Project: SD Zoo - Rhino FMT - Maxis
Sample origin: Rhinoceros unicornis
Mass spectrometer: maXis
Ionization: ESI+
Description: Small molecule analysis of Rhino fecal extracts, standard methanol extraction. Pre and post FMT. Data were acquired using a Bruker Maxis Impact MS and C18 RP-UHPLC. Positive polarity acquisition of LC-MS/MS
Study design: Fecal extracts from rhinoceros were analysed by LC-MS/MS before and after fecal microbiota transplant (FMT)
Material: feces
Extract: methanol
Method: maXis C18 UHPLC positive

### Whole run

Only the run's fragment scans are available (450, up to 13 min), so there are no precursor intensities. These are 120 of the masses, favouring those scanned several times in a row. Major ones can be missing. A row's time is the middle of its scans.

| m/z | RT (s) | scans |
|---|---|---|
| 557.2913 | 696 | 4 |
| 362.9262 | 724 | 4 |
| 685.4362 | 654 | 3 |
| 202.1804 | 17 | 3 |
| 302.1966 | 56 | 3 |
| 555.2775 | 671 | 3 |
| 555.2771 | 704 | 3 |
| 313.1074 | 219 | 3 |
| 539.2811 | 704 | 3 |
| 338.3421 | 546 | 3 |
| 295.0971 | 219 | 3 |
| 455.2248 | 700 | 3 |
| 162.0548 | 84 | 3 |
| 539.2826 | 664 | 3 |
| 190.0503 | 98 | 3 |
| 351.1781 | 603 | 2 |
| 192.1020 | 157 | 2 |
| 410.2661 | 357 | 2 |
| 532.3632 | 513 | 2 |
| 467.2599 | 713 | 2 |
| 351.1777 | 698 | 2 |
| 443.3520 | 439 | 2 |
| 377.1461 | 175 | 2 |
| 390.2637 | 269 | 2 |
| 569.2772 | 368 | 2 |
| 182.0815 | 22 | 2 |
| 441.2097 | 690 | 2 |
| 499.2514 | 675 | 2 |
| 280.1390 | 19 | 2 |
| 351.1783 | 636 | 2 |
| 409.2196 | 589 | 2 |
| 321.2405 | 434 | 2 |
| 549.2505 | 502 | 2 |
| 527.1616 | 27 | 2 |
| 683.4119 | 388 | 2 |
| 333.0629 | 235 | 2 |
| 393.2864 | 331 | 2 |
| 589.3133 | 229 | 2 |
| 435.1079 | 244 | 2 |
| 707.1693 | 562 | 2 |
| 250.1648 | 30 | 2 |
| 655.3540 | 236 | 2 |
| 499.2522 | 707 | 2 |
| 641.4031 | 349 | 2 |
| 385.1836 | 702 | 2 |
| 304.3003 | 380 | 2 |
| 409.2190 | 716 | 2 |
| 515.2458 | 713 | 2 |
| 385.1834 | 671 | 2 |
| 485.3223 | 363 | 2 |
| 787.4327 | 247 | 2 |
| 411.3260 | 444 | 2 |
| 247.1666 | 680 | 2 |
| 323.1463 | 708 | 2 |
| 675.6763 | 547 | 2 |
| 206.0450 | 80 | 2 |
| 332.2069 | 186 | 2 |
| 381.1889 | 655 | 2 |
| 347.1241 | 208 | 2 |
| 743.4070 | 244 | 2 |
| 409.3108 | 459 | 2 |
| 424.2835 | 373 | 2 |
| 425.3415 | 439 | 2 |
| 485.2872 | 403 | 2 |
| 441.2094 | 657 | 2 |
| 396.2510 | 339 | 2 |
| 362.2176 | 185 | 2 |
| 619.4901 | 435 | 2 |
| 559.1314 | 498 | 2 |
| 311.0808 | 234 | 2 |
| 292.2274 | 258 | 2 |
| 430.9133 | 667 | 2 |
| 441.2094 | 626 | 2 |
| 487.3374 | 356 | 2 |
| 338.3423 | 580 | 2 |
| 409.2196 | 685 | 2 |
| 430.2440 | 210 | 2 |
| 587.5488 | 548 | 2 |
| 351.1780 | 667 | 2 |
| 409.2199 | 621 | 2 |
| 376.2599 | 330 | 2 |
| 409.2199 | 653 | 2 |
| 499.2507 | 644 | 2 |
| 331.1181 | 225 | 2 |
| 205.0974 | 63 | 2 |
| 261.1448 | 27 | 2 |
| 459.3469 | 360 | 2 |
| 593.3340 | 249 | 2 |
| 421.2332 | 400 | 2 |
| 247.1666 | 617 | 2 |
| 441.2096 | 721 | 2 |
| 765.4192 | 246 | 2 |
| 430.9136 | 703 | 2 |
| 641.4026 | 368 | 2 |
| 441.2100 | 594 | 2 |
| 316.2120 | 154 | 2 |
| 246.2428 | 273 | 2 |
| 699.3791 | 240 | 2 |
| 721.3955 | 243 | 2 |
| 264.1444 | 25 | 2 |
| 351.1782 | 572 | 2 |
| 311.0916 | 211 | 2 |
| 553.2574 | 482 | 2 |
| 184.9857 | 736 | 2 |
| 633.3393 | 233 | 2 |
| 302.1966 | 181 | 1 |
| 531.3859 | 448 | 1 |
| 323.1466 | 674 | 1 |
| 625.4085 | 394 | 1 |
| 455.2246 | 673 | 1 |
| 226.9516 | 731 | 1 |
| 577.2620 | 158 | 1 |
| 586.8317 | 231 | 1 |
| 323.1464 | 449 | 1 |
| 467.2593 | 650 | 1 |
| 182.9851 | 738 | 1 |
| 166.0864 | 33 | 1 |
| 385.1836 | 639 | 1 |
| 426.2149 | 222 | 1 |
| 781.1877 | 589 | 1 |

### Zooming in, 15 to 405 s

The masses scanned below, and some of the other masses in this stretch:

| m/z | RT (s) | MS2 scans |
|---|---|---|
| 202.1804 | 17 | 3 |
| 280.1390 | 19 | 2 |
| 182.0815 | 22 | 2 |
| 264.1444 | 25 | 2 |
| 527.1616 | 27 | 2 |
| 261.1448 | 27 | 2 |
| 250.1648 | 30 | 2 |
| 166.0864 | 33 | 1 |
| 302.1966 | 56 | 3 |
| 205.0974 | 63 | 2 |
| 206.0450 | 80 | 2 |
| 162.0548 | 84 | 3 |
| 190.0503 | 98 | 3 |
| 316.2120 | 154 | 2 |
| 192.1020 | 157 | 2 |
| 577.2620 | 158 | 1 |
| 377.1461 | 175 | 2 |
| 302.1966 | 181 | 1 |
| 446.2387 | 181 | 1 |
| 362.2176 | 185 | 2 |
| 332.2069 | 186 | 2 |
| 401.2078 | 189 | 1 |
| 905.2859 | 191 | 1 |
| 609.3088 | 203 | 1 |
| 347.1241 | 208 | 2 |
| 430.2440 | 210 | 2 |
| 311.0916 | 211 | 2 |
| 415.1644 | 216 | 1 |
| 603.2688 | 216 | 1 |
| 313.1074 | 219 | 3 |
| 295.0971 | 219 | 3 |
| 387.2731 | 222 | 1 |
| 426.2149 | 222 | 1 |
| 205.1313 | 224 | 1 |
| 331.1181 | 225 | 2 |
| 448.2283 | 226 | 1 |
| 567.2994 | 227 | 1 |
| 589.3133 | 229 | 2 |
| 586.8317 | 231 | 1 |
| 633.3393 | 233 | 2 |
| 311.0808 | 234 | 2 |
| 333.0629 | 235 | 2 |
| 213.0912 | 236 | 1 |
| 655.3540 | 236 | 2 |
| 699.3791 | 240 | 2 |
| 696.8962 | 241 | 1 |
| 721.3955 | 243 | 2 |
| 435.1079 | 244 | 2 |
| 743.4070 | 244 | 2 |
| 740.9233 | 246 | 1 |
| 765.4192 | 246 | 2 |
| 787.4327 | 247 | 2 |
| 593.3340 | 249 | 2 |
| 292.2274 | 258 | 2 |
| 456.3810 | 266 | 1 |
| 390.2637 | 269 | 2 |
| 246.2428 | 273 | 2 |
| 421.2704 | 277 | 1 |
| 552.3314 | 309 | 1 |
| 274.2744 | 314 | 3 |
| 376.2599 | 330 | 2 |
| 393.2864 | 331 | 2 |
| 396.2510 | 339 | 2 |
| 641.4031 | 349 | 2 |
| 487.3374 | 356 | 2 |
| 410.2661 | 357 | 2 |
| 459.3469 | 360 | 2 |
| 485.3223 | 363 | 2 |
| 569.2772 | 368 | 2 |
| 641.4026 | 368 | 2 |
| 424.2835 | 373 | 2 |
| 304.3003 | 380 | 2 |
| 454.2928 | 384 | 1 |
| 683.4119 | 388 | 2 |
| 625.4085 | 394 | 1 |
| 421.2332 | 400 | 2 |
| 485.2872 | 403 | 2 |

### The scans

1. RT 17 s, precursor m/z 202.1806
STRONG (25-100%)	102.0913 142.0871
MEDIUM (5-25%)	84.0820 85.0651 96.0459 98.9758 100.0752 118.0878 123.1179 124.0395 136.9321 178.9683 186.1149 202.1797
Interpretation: C11H24NO2+; most likely C11H23NO2 as [M+H]+. No structure assigned.
Structure candidates for C11H23NO2 [M+H]+, most likely first: 4-Hydroxy-1-(2-hydroxyethyl)-2,2,6,6-tetramethylpiperidine, CC1(C)CC(O)CC(C)(C)N1CCO (0.34) | none of these (0.66)
Fragment ions: 85.0651 = C5H9O+ | 100.0752 = C5H10NO+ | 102.0913 = C5H12NO+ | 123.1179 = C9H15+ | 202.1797 = C11H24NO2+ (precursor)

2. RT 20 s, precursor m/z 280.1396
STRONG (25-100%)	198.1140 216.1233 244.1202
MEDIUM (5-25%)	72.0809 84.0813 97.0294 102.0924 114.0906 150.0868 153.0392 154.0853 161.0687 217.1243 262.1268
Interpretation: Composition C11H22NO7+; not identified further. This scan alone may not settle the call.
Structure candidates for C11H21NO7 [M+H]+, most likely first: CC(C)C(NCC(=O)C(O)C(O)C(O)CO)C(=O)O (0.19) | N-(1-deoxy-fructopyranos-1-yl)-valine betaine, CC(C)C(NCC1(O)OCC(O)C(O)C1O)C(=O)O (0.08) | N-(1-Deoxy-1-fructosyl)valine, CC(C)C(NCC1(O)OC(CO)C(O)C1O)C(=O)O (0.05) | none of these (0.68)
Fragment ions: 72.0809 = C4H10N+ | 84.0813 = C5H10N+ | 97.0294 = C5H5O2+ | 102.0924 = C5H12NO+ | 114.0906 = C6H12NO+ | 153.0392 = C4H9O6+ | 216.1233 = C10H18NO4+ (loss of CH2O2 + H2O)

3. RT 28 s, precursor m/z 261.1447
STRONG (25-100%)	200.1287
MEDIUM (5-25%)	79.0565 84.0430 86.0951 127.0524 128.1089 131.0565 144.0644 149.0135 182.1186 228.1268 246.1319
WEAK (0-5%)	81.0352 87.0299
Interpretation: Best ion formula, uncertain: C11H21N2O5+. The call may need more than this one scan.
Structure candidates for C11H20N2O5 [M+H]+, most likely first: gamma-Glutamylleucine, CC(C)CC(NC(=O)CCC(N)C(=O)O)C(=O)O (0.26) | gamma-Glu-Ile, CCC(C)C(NC(=O)CCC(N)C(=O)O)C(=O)O (0.03) | none of these (0.71)
Fragment ions: 182.1186 = C10H16NO2+ (loss of CH5NO3) | 200.1287 = C10H18NO3+ (loss of CH3NO2)

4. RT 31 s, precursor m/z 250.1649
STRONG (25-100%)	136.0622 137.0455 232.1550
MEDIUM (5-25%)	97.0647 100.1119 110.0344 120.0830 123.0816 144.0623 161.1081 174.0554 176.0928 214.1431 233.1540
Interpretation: Best ion formula, uncertain: C11H24NO5+. This scan alone may not settle the call.
Structure candidates for C11H23NO5 [M+H]+, most likely first: 1-butyl-2,6-bis(hydroxymethyl)piperidine-3,4,5-triol, CCCCN1C(CO)C(O)C(O)C(O)C1CO (0.23) | none of these (0.77)
Fragment ions: 97.0647 = C6H9O+ | 100.1119 = C6H14N+ | 176.0928 = C7H14NO4+ (loss of C4H10O) | 214.1431 = C11H20NO3+ (loss of 2 H2O) | 232.1550 = C11H22NO4+ (loss of H2O)

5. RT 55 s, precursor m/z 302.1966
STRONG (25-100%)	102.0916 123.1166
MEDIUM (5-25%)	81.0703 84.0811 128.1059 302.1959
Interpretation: [M+H]+ of C15H27NO5; best candidate, uncertain: CC1(C)CC(OC(=O)CCC(=O)O)CC(C)(C)N1CCO.
Structure candidates for C15H27NO5 [M+H]+, most likely first: CC1(C)CC(OC(=O)CCC(=O)O)CC(C)(C)N1CCO (0.65) | CC1(C)CC(O)CC(C)(C)N1CCOC(=O)CCC(=O)O (0.05) | CCON1C(C)(C)CC(OC(=O)CCC(=O)O)CC1(C)C (0.04) | CC(O)N1C(C)(C)CC(OC(=O)CCC(=O)O)CC1(C)C (0.03) | none of these (0.23)
Fragment ions: 81.0703 = C6H9+ | 84.0811 = C5H10N+ | 102.0916 = C5H12NO+ | 123.1166 = C9H15+ | 302.1959 = C15H28NO5+ (precursor)

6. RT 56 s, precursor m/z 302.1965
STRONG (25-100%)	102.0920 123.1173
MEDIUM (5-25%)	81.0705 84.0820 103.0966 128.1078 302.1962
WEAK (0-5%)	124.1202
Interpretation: [M+H]+ of C15H27NO5; best candidate, uncertain: CC1(C)CC(OC(=O)CCC(=O)O)CC(C)(C)N1CCO.
Structure candidates for C15H27NO5 [M+H]+, most likely first: CC1(C)CC(OC(=O)CCC(=O)O)CC(C)(C)N1CCO (0.66) | CC1(C)CC(O)CC(C)(C)N1CCOC(=O)CCC(=O)O (0.05) | CCON1C(C)(C)CC(OC(=O)CCC(=O)O)CC1(C)C (0.04) | CC(O)N1C(C)(C)CC(OC(=O)CCC(=O)O)CC1(C)C (0.03) | none of these (0.22)
Fragment ions: 81.0705 = C6H9+ | 102.0920 = C5H12NO+ | 123.1173 = C9H15+ | 128.1078 = C7H14NO+ | 302.1962 = C15H28NO5+ (precursor)

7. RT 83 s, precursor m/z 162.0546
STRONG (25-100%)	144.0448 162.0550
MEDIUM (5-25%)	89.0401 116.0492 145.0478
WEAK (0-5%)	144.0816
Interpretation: C9H8NO2+; most likely C9H7NO2 as [M+H]+. No structure assigned. This scan alone may not settle the call.
Structure candidates for C9H7NO2 [M+H]+, most likely first: 2,8-Quinolinediol, O=c1ccc2cccc(O)c2[nH]1 (0.06) | quinoline-2,6-diol, Oc1ccc2nc(O)ccc2c1 (0.06) | 2,4-Quinolinediol, Oc1cc(O)c2ccccc2n1 (0.05) | 1,5-isoquinolinediol, O=c1[nH]ccc2c(O)cccc12 (0.04) | 7-hydroxy-1H-quinolin-2-one, O=c1ccc2ccc(O)cc2[nH]1 (0.03) | none of these (0.76)
Fragment ions: 116.0492 = C8H6N+ (loss of CH2O2) | 144.0448 = C9H6NO+ (loss of H2O) | 162.0550 = C9H8NO2+ (precursor)

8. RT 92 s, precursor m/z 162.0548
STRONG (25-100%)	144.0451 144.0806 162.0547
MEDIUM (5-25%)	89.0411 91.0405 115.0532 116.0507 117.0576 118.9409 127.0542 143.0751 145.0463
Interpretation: C9H8NO2+; most likely C9H7NO2 as [M+H]+. No structure assigned. This scan alone may not settle the call.
Structure candidates for C9H7NO2 [M+H]+, most likely first: 2,8-Quinolinediol, O=c1ccc2cccc(O)c2[nH]1 (0.07) | quinoline-2,6-diol, Oc1ccc2nc(O)ccc2c1 (0.07) | 2,4-Quinolinediol, Oc1cc(O)c2ccccc2n1 (0.05) | 1,5-isoquinolinediol, O=c1[nH]ccc2c(O)cccc12 (0.05) | 7-hydroxy-1H-quinolin-2-one, O=c1ccc2ccc(O)cc2[nH]1 (0.03) | none of these (0.73)
Fragment ions: 144.0451 = C9H6NO+ (loss of H2O) | 162.0547 = C9H8NO2+ (precursor)

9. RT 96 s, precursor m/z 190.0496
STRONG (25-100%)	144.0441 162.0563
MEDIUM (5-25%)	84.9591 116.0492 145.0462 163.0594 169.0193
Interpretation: Composition C10H8NO3+; not identified further. This scan alone may not settle the call.

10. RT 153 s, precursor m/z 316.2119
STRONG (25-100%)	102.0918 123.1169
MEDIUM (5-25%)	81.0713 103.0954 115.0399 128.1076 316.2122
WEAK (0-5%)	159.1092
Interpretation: C16H30NO5+; most likely C16H29NO5 as [M+H]+. No structure assigned. This scan alone may not settle the call.
Structure candidates for C16H29NO5 [M+H]+, most likely first: COC(=O)CCC(=O)OCCN1C(C)(C)CC(O)CC1(C)C (0.17) | COC(=O)CCC(=O)OC1CC(C)(C)N(CCO)C(C)(C)C1 (in silico) (0.04) | none of these (0.79)
Fragment ions: 102.0918 = C5H12NO+ | 115.0399 = C5H7O3+ | 123.1169 = C9H15+ | 128.1076 = C7H14NO+ | 316.2122 = C16H30NO5+ (precursor)

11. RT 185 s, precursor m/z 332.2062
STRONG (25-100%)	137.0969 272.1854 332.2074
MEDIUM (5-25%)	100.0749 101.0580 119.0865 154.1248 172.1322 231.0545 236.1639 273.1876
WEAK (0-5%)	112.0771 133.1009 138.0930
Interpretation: Losses from the precursor: C2H4O2 to 272.1854. Low-mass fragments fit 137.0969 C9H13O+, 119.0865 C9H11+. Ranked ion formulas (unconfirmed): C16H30NO6+, score 0.40.

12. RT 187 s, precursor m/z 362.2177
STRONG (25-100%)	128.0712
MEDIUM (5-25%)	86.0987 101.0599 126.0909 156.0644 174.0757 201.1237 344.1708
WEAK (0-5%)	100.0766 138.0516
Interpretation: C17H32NO7+; most likely C17H31NO7 as [M+H]+. No structure assigned. This scan alone may not settle the call.
Fragment ions: 100.0766 = C5H10NO+ | 101.0599 = C5H9O2+ | 126.0909 = C7H12NO+ | 128.0712 = C6H10NO2+ | 174.0757 = C7H12NO4+

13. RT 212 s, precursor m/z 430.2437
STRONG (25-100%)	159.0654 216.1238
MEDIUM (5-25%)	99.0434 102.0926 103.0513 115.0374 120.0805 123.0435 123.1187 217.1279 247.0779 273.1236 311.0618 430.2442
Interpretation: Best ion formula, uncertain: C21H36NO8+. This scan alone may not settle the call.
Fragment ions: 99.0434 = C5H7O2+ | 120.0805 = C8H10N+ | 159.0654 = C7H11O4+ | 216.1238 = C10H18NO4+ | 430.2442 = C21H36NO8+ (precursor)

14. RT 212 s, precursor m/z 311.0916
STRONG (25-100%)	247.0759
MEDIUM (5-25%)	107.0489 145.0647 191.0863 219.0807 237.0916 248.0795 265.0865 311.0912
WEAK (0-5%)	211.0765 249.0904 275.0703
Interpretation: C18H15O5+; most likely C18H14O5 as [M+H]+. No structure assigned.
Fragment ions: 107.0489 = C7H7O+ | 145.0647 = C10H9O+ | 191.0863 = C15H11+ | 211.0765 = C14H11O2+ | 219.0807 = C16H11O+ (loss of C2H4O4) | 237.0916 = C16H13O2+ (loss of C2H2O3) | 247.0759 = C17H11O2+ (loss of CH2O2 + H2O) | 249.0904 = C17H13O2+ (loss of CH2O3) | 265.0865 = C17H13O3+ (loss of CH2O2) | 275.0703 = C18H11O3+ (loss of 2 H2O) | 311.0912 = C18H15O5+ (precursor)

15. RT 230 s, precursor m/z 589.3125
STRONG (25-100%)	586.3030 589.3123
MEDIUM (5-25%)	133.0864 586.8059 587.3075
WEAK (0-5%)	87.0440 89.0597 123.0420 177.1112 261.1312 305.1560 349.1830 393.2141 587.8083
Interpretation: Low-mass fragments fit 133.0864 C6H13O3+, 89.0597 C4H9O2+, 87.0440 C4H7O2+. Possible markers: 133.0864 (polyethylene glycol unit).

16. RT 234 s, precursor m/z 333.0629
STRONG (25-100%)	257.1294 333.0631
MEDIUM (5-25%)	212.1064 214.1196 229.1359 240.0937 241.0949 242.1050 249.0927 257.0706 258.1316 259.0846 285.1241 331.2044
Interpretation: Composition C12H14N4NaO4S+; not identified further. This ion alone may not settle the call. Much of the strong signal is not assigned to this ion.

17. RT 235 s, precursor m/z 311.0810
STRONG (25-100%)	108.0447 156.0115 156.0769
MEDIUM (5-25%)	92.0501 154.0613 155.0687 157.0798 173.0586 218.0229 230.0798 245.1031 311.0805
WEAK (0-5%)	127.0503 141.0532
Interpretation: Likely Sulfadimethoxine, COc1cc(NS(=O)(=O)c2ccc(N)cc2)nc(OC)n1 (C12H14N4O4S, [M+H]+). Class: Benzene and substituted derivatives.
Structure candidates for C12H14N4O4S [M+H]+, most likely first: Sulfadimethoxine, COc1cc(NS(=O)(=O)c2ccc(N)cc2)nc(OC)n1 (0.79) | sulphamoprine, COc1cc(OC)nc(NS(=O)(=O)c2ccc(N)cc2)n1 (0.09) | Sulfadoxine, COc1ncnc(NS(=O)(=O)c2ccc(N)cc2)c1OC (0.05) | none of these (0.07)
Fragment ions: 92.0501 = C6H6N+ (piece *c1ccc(N)cc1) | 108.0447 = C6H6NO+ | 127.0503 = C5H7N2O2+ | 154.0613 = C6H8N3O2+ (piece *Nc1cc(OC)nc(OC)n1) | 156.0115 = C6H6NO2S+ (piece *S(=O)(=O)c1ccc(N)cc1) | 156.0769 = C6H10N3O2+ (piece *Nc1cc(OC)nc(OC)n1) | 218.0229 = C6H8N3O4S+ (piece *S(=O)(=O)Nc1cc(OC)nc(OC)n1) | 245.1031 = C12H13N4O2+ (loss of H2O2S) | 311.0805 = C12H15N4O4S+ (precursor)

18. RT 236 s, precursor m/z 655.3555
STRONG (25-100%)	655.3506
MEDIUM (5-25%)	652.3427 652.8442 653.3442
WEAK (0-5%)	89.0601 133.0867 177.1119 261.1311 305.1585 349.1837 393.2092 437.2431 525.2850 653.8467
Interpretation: Low-mass fragments fit 133.0867 C6H13O3+, 89.0601 C4H9O2+. Possible markers: 133.0867 (polyethylene glycol unit), 89.0601 (polyethylene glycol unit).

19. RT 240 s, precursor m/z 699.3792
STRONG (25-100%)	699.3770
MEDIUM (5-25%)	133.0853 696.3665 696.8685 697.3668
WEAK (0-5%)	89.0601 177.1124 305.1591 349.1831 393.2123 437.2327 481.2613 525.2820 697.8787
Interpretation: Low-mass fragments fit 89.0601 C4H9O2+. Possible markers: 89.0601 (polyethylene glycol unit).

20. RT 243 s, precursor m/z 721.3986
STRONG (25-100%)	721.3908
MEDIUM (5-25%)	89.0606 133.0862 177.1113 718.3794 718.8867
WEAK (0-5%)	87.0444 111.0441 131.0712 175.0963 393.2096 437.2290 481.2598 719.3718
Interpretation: Low-mass fragments fit 133.0862 C6H13O3+, 131.0712 C6H11O3+, 89.0606 C4H9O2+, 87.0444 C4H7O2+. Possible markers: 133.0862 (polyethylene glycol unit), 89.0606 (polyethylene glycol unit).

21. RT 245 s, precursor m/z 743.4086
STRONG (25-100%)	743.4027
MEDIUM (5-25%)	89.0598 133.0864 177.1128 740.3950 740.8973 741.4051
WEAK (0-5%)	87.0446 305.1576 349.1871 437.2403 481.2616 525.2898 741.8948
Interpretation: Low-mass fragments fit 133.0864 C6H13O3+, 89.0598 C4H9O2+, 87.0446 C4H7O2+. Possible markers: 133.0864 (polyethylene glycol unit), 89.0598 (polyethylene glycol unit).

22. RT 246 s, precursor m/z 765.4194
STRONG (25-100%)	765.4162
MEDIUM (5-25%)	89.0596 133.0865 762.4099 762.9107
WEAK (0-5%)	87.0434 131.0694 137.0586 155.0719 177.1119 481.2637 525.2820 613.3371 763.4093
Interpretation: Low-mass fragments fit 133.0865 C6H13O3+, 89.0596 C4H9O2+, 87.0434 C4H7O2+. Possible markers: 133.0865 (polyethylene glycol unit), 89.0596 (polyethylene glycol unit).

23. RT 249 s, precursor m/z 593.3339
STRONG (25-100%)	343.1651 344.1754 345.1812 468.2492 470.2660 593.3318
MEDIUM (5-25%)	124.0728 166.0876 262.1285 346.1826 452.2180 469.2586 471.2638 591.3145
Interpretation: C33H45N4O6+; most likely C33H44N4O6 as [M+H]+. No structure assigned.
Structure candidates for C33H44N4O6 [M+H]+, most likely first: CCC1=C(C)C(=O)NC1CC1=NC(=Cc2[nH]c(CC3NC(=O)C(CC)C3C)c(C)c2CCC(=O)O)C(CCC(=O)O)=C1C (in silico) (0.12) | CCC=C(C)C(Cc1[nH]c(C=C2N=C(CC3NC(=O)C(C)=C3CC)C(C)=C2CCC(=O)O)c(CCC(=O)O)c1C)NC=O (0.04) | none of these (0.84)
Fragment ions: 262.1285 = C11H20NO6+ | 343.1651 = C19H23N2O4+ | 344.1754 = C22H22N3O+ | 345.1812 = C19H25N2O4+ | 452.2180 = C25H30N3O5+ | 468.2492 = C26H34N3O5+ | 469.2586 = C28H37O6+ | 470.2660 = C26H36N3O5+ | 471.2638 = C30H35N2O3+ | 593.3318 = C33H45N4O6+ (precursor)

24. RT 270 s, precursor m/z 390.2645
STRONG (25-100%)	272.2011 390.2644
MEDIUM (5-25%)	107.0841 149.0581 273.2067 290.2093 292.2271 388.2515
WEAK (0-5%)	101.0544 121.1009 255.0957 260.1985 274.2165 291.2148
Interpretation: Best ion formula, uncertain: C23H36NO4+. This scan alone may not settle the call.
Fragment ions: 121.1009 = C9H13+ | 272.2011 = C18H26NO+ | 274.2165 = C18H28NO+ | 292.2271 = C18H30NO2+ (loss of C5H6O2) | 390.2644 = C23H36NO4+ (precursor)

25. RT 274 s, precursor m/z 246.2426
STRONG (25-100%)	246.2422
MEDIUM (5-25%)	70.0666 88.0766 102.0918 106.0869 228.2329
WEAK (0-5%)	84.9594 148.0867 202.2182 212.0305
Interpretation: Composition C14H32NO2+; not identified further. This scan alone may not settle the call.
Fragment ions: 228.2329 = C14H30NO+ (loss of H2O) | 246.2422 = C14H32NO2+ (precursor)

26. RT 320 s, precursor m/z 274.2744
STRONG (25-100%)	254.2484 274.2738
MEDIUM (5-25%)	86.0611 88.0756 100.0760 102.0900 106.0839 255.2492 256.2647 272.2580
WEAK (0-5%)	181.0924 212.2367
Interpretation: Composition C16H36NO2+; not identified further.

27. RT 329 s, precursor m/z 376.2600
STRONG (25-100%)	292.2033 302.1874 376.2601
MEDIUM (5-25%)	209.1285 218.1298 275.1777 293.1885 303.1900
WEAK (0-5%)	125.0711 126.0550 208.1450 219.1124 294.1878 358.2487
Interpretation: Likely CC(C)(C)C(=O)Nc1cc(NC(=O)C(C)(C)C)cc(NC(=O)C(C)(C)C)c1 (C21H33N3O3, [M+H]+). Class: Benzene and substituted derivatives.
Structure candidates for C21H33N3O3 [M+H]+, most likely first: CC(C)(C)C(=O)Nc1cc(NC(=O)C(C)(C)C)cc(NC(=O)C(C)(C)C)c1 (0.70) | none of these (0.30)
Fragment ions: 125.0711 = C6H9N2O+ | 126.0550 = C6H8NO2+ | 208.1450 = C11H18N3O+ | 209.1285 = C11H17N2O2+ | 218.1298 = C12H16N3O+ | 219.1124 = C12H15N2O2+ | 293.1885 = C19H23N3+• | 302.1874 = C17H24N3O2+ (loss of C4H10O) | 358.2487 = C21H32N3O2+ (loss of H2O) | 376.2601 = C21H34N3O3+ (precursor)

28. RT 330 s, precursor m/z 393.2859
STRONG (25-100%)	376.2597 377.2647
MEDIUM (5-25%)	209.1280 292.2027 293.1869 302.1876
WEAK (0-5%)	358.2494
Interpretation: Appears at about the same time as scan 27, and the two masses fit one molecule, C21H33N3O3, as [M+H]+ there and [M+NH4]+ here. [M+NH4]+ of C21H33N3O3; best candidate, uncertain: CC(C)(C)C(=O)Nc1cc(NC(=O)C(C)(C)C)cc(NC(=O)C(C)(C)C)c1. Class: Benzene and substituted derivatives.
Structure candidates for C21H33N3O3 [M+NH4]+, most likely first: CC(C)(C)C(=O)Nc1cc(NC(=O)C(C)(C)C)cc(NC(=O)C(C)(C)C)c1 (0.67) | N-[3,5-bis(2-methylbutanoylamino)phenyl]-2-methylbutanamide, CCC(C)C(=O)Nc1cc(NC(=O)C(C)CC)cc(NC(=O)C(C)CC)c1 (0.05) | none of these (0.28)
Fragment ions: 209.1280 = C11H17N2O2+ | 292.2027 = C16H26N3O2+ | 293.1869 = C16H25N2O3+ | 302.1876 = C19H26O3+• | 358.2494 = C21H32N3O2+ (loss of H2O + NH3) | 376.2597 = C21H34N3O3+ (loss of NH3)

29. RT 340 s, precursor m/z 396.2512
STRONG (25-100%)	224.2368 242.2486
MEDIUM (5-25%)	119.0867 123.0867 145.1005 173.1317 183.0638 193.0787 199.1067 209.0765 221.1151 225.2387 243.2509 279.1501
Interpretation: Best ion formula, uncertain: C18H39NO6P+. This scan alone may not settle the call.
Fragment ions: 145.1005 = C11H13+ | 173.1317 = C13H17+ | 224.2368 = C15H30N+ | 242.2486 = C15H32NO+

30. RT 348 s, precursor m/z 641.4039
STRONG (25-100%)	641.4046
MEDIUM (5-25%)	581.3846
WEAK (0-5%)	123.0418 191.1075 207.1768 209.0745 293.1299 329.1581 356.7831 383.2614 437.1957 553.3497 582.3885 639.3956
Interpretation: Best ion formula, uncertain: C36H58NaO8+.
Structure candidates for C36H58O8 [M+Na]+, most likely first: CC(=O)OC1CC2C3(C)C(OC(C)=O)CC(OC(C)=O)C(C)(C)C3CCC2(C)C2(C)CCC(C3(C)CCC(C(C)(C)O)O3)C12 (0.13) | none of these (0.87)
Fragment ions: 191.1075 = C12H15O2+ | 553.3497 = C32H50NaO6+ (loss of C4H8O2) | 582.3885 = C34H55NaO6+• | 641.4046 = C36H58NaO8+ (precursor)

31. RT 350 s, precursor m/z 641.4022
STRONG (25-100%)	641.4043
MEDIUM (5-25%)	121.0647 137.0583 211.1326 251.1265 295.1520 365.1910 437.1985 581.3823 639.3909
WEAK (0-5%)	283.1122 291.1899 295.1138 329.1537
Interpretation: Best ion formula, uncertain: C36H58NaO8+. This scan alone may not settle the call.
Fragment ions: 121.0647 = C8H9O+ | 211.1326 = C12H19O3+ | 251.1265 = C12H20NaO4+ | 283.1122 = C21H15O+ | 295.1520 = C14H24NaO5+ | 329.1537 = C23H21O2+ | 581.3823 = C34H54NaO6+ (loss of C2H4O2) | 641.4043 = C36H58NaO8+ (precursor)

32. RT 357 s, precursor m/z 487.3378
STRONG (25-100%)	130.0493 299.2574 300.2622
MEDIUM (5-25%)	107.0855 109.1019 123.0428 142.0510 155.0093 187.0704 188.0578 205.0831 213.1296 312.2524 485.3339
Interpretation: Best ion formula, uncertain: C25H47N2O7+.
Fragment ions: 107.0855 = C8H11+ | 109.1019 = C8H13+ | 130.0493 = C5H8NO3+ | 155.0093 = C5H3N2O4+ | 188.0578 = C10H8N2O2+• | 205.0831 = C7H13N2O5+ | 299.2574 = C18H35O3+ | 312.2524 = C18H34NO3+

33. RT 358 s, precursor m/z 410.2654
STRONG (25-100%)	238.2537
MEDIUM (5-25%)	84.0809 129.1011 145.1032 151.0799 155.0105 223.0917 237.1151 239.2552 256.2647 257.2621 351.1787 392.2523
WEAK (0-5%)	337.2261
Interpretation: Tentatively the lipid LPE O-14:1 (C19H40NO6P, [M+H]+). This scan alone may not settle the call.
Fragment ions: 84.0809 = C5H10N+ | 155.0105 = C3H8O5P+ | 238.2537 = C16H32N+ | 256.2647 = C16H34NO+

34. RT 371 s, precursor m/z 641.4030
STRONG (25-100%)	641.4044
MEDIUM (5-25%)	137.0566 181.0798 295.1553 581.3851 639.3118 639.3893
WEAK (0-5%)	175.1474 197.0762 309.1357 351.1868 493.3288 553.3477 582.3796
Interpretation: Best ion formula, uncertain: C36H58NaO8+.

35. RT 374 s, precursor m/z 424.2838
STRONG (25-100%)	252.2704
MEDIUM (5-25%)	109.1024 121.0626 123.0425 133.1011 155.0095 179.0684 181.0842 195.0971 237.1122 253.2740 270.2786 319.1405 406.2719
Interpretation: Best ion formula, uncertain: C20H43NO6P+. This scan alone may not settle the call.

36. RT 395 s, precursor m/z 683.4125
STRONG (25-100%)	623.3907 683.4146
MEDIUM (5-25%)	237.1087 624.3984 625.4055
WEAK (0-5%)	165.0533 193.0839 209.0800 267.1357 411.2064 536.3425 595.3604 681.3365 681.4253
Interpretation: Best ion formula, uncertain: C38H60NaO9+.
Structure candidates for C38H60O9 [M+Na]+, most likely first: CC(=O)OC1CC2C3(C)C(OC(C)=O)CC(OC(C)=O)C(C)(C)C3CCC2(C)C2(C)CCC(C3(C)CCC(C(C)(C)OC(C)=O)O3)C12 (0.13) | none of these (0.87)
Fragment ions: 165.0533 = C7H10NaO3+ | 193.0839 = C9H14NaO3+ | 209.0800 = C11H13O4+ | 267.1357 = C16H20NaO2+ | 595.3604 = C34H52NaO7+ (loss of C4H8O2) | 623.3907 = C36H56NaO7+ (loss of C2H4O2) | 624.3984 = C36H57NaO7+• | 625.4055 = C36H58NaO7+ (loss of C2H2O2) | 683.4146 = C38H60NaO9+ (precursor)

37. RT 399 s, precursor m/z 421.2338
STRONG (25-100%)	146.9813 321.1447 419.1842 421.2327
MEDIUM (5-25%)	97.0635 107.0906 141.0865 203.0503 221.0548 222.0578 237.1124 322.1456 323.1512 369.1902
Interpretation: [M+Na]+ of C18H39O7P: Tri(butoxyethyl)phosphate, CCCCOCCOP(=O)(OCCOCCCC)OCCOCCCC, or an isomer much like it. Class: Organic phosphoric acids and derivatives. This scan alone may not settle the call.
Structure candidates for C18H39O7P [M+Na]+, most likely first: Tri(butoxyethyl)phosphate, CCCCOCCOP(=O)(OCCOCCCC)OCCOCCCC (0.44) | none of these (0.56)
Fragment ions: 146.9813 = C2H5NaO4P+ | 221.0548 = C6H15NaO5P+ | 321.1447 = C12H27NaO6P+ | 421.2327 = C18H39NaO7P+ (precursor)

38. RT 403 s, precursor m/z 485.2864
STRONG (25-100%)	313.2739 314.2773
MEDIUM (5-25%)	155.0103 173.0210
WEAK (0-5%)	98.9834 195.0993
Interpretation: Tentatively the lipid LPG 16:0 (C22H45O9P, [M+H]+). This scan alone may not settle the call.
Fragment ions: 98.9834 = H4O4P+ | 155.0103 = C3H8O5P+ | 173.0210 = C3H10O6P+ | 313.2739 = C19H37O3+

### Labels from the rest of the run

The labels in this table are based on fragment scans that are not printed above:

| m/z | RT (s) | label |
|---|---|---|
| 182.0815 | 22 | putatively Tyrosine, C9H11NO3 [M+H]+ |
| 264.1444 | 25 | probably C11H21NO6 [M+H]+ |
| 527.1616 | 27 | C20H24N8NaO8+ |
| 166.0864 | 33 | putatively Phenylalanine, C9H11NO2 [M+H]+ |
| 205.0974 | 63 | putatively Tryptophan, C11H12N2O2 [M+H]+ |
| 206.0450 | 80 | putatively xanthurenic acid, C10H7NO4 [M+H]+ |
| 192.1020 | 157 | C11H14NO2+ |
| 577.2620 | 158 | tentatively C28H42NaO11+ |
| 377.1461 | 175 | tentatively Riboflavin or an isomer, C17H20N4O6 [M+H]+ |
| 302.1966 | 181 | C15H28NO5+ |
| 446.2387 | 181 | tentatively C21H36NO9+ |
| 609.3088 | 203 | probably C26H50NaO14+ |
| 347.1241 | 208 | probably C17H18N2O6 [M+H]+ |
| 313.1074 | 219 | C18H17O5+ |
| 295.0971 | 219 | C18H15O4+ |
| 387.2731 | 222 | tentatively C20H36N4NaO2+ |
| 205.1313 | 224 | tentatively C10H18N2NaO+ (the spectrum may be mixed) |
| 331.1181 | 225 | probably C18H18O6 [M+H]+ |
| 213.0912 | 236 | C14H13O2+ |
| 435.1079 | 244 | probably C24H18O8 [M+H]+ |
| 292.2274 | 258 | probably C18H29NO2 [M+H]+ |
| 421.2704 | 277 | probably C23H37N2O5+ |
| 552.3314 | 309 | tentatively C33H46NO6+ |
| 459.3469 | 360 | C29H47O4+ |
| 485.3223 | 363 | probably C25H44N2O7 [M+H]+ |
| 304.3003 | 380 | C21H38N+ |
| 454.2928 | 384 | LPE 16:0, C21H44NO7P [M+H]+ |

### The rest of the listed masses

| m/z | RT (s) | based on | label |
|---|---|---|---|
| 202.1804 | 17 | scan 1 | probably C11H23NO2 [M+H]+ |
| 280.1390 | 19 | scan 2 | probably C11H22NO7+ |
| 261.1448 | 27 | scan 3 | tentatively C11H21N2O5+ |
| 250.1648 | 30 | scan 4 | tentatively C11H24NO5+ |
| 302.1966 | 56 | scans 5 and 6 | tentatively CC1(C)CC(OC(=O)CCC(=O)O)CC(C)(C)N1CCO, C15H27NO5 [M+H]+, usually a lab contaminant |
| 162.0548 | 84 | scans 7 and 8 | probably C9H7NO2 [M+H]+ |
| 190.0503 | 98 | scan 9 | probably C10H8NO3+ |
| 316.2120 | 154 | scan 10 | probably C16H29NO5 [M+H]+ |
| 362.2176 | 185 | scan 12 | probably C17H31NO7 [M+H]+ |
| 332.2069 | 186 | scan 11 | unknown |
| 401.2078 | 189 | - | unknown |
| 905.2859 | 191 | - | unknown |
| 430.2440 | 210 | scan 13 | tentatively C21H36NO8+ |
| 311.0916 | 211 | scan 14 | probably C18H14O5 [M+H]+ |
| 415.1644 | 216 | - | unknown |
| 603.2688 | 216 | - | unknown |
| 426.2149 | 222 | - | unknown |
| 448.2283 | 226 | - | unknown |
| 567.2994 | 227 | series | likely a PEG-type polymer or detergent, in a series 44.026 Da apart in neutral mass |
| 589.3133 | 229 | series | likely a PEG-type polymer or detergent, in a series 44.026 Da apart in neutral mass |
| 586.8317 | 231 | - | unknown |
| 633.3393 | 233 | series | likely a PEG-type polymer or detergent, in a series 44.026 Da apart in neutral mass |
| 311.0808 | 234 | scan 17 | likely Sulfadimethoxine, C12H14N4O4S [M+H]+, often an added standard |
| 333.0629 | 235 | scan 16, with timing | probably [M+Na]+ of the molecule that gives 311.0808 (likely Sulfadimethoxine), often an added standard |
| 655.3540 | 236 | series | likely a PEG-type polymer or detergent, in a series 44.026 Da apart in neutral mass |
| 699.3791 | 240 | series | likely a PEG-type polymer or detergent, in a series 44.026 Da apart in neutral mass |
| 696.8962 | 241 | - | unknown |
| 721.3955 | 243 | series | likely a PEG-type polymer or detergent, in a series 44.026 Da apart in neutral mass |
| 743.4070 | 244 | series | likely a PEG-type polymer or detergent, in a series 44.026 Da apart in neutral mass |
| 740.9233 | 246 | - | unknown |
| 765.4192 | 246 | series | likely a PEG-type polymer or detergent, in a series 44.026 Da apart in neutral mass |
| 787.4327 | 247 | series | likely a PEG-type polymer or detergent, in a series 44.026 Da apart in neutral mass |
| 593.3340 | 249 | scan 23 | probably C33H44N4O6 [M+H]+ |
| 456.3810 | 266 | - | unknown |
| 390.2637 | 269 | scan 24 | tentatively C23H36NO4+ |
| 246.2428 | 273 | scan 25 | probably C14H32NO2+ |
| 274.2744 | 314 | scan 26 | probably C16H36NO2+ |
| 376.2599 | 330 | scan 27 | likely CC(C)(C)C(=O)Nc1cc(NC(=O)C(C)(C)C)cc(NC(=O)C(C)(C)C)c1, C21H33N3O3 [M+H]+, usually a lab contaminant |
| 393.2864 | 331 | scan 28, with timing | probably [M+NH4]+ of the molecule that gives 376.2599 (C21H33N3O3), usually a lab contaminant |
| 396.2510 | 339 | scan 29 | tentatively C18H39NO6P+ |
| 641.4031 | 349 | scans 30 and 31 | tentatively C36H58NaO8+ |
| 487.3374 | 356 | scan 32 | tentatively C25H47N2O7+ |
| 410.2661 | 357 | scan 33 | tentatively LPE O-14:1, C19H40NO6P [M+H]+ |
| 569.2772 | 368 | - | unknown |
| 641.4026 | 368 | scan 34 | tentatively C36H58NaO8+ |
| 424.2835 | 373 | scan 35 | tentatively C20H43NO6P+ |
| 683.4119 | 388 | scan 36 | tentatively C38H60NaO9+ |
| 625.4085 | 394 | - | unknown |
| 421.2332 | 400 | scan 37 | likely Tri(butoxyethyl)phosphate or an isomer, C18H39O7P [M+Na]+, usually a lab contaminant |
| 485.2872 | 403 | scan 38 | tentatively LPG 16:0, C22H45O9P [M+H]+ |

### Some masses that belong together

- At 234 s, 2 masses probably come from one molecule, likely Sulfadimethoxine (C12H14N4O4S), often an added standard: 311.0808 [M+H]+ and 333.0629 [M+Na]+.
- At 330 s, 2 masses probably come from one molecule, likely CC(C)(C)C(=O)Nc1cc(NC(=O)C(C)(C)C)cc(NC(=O)C(C)(C)C)c1 (C21H33N3O3), usually a lab contaminant: 376.2599 [M+H]+ and 393.2864 [M+NH4]+.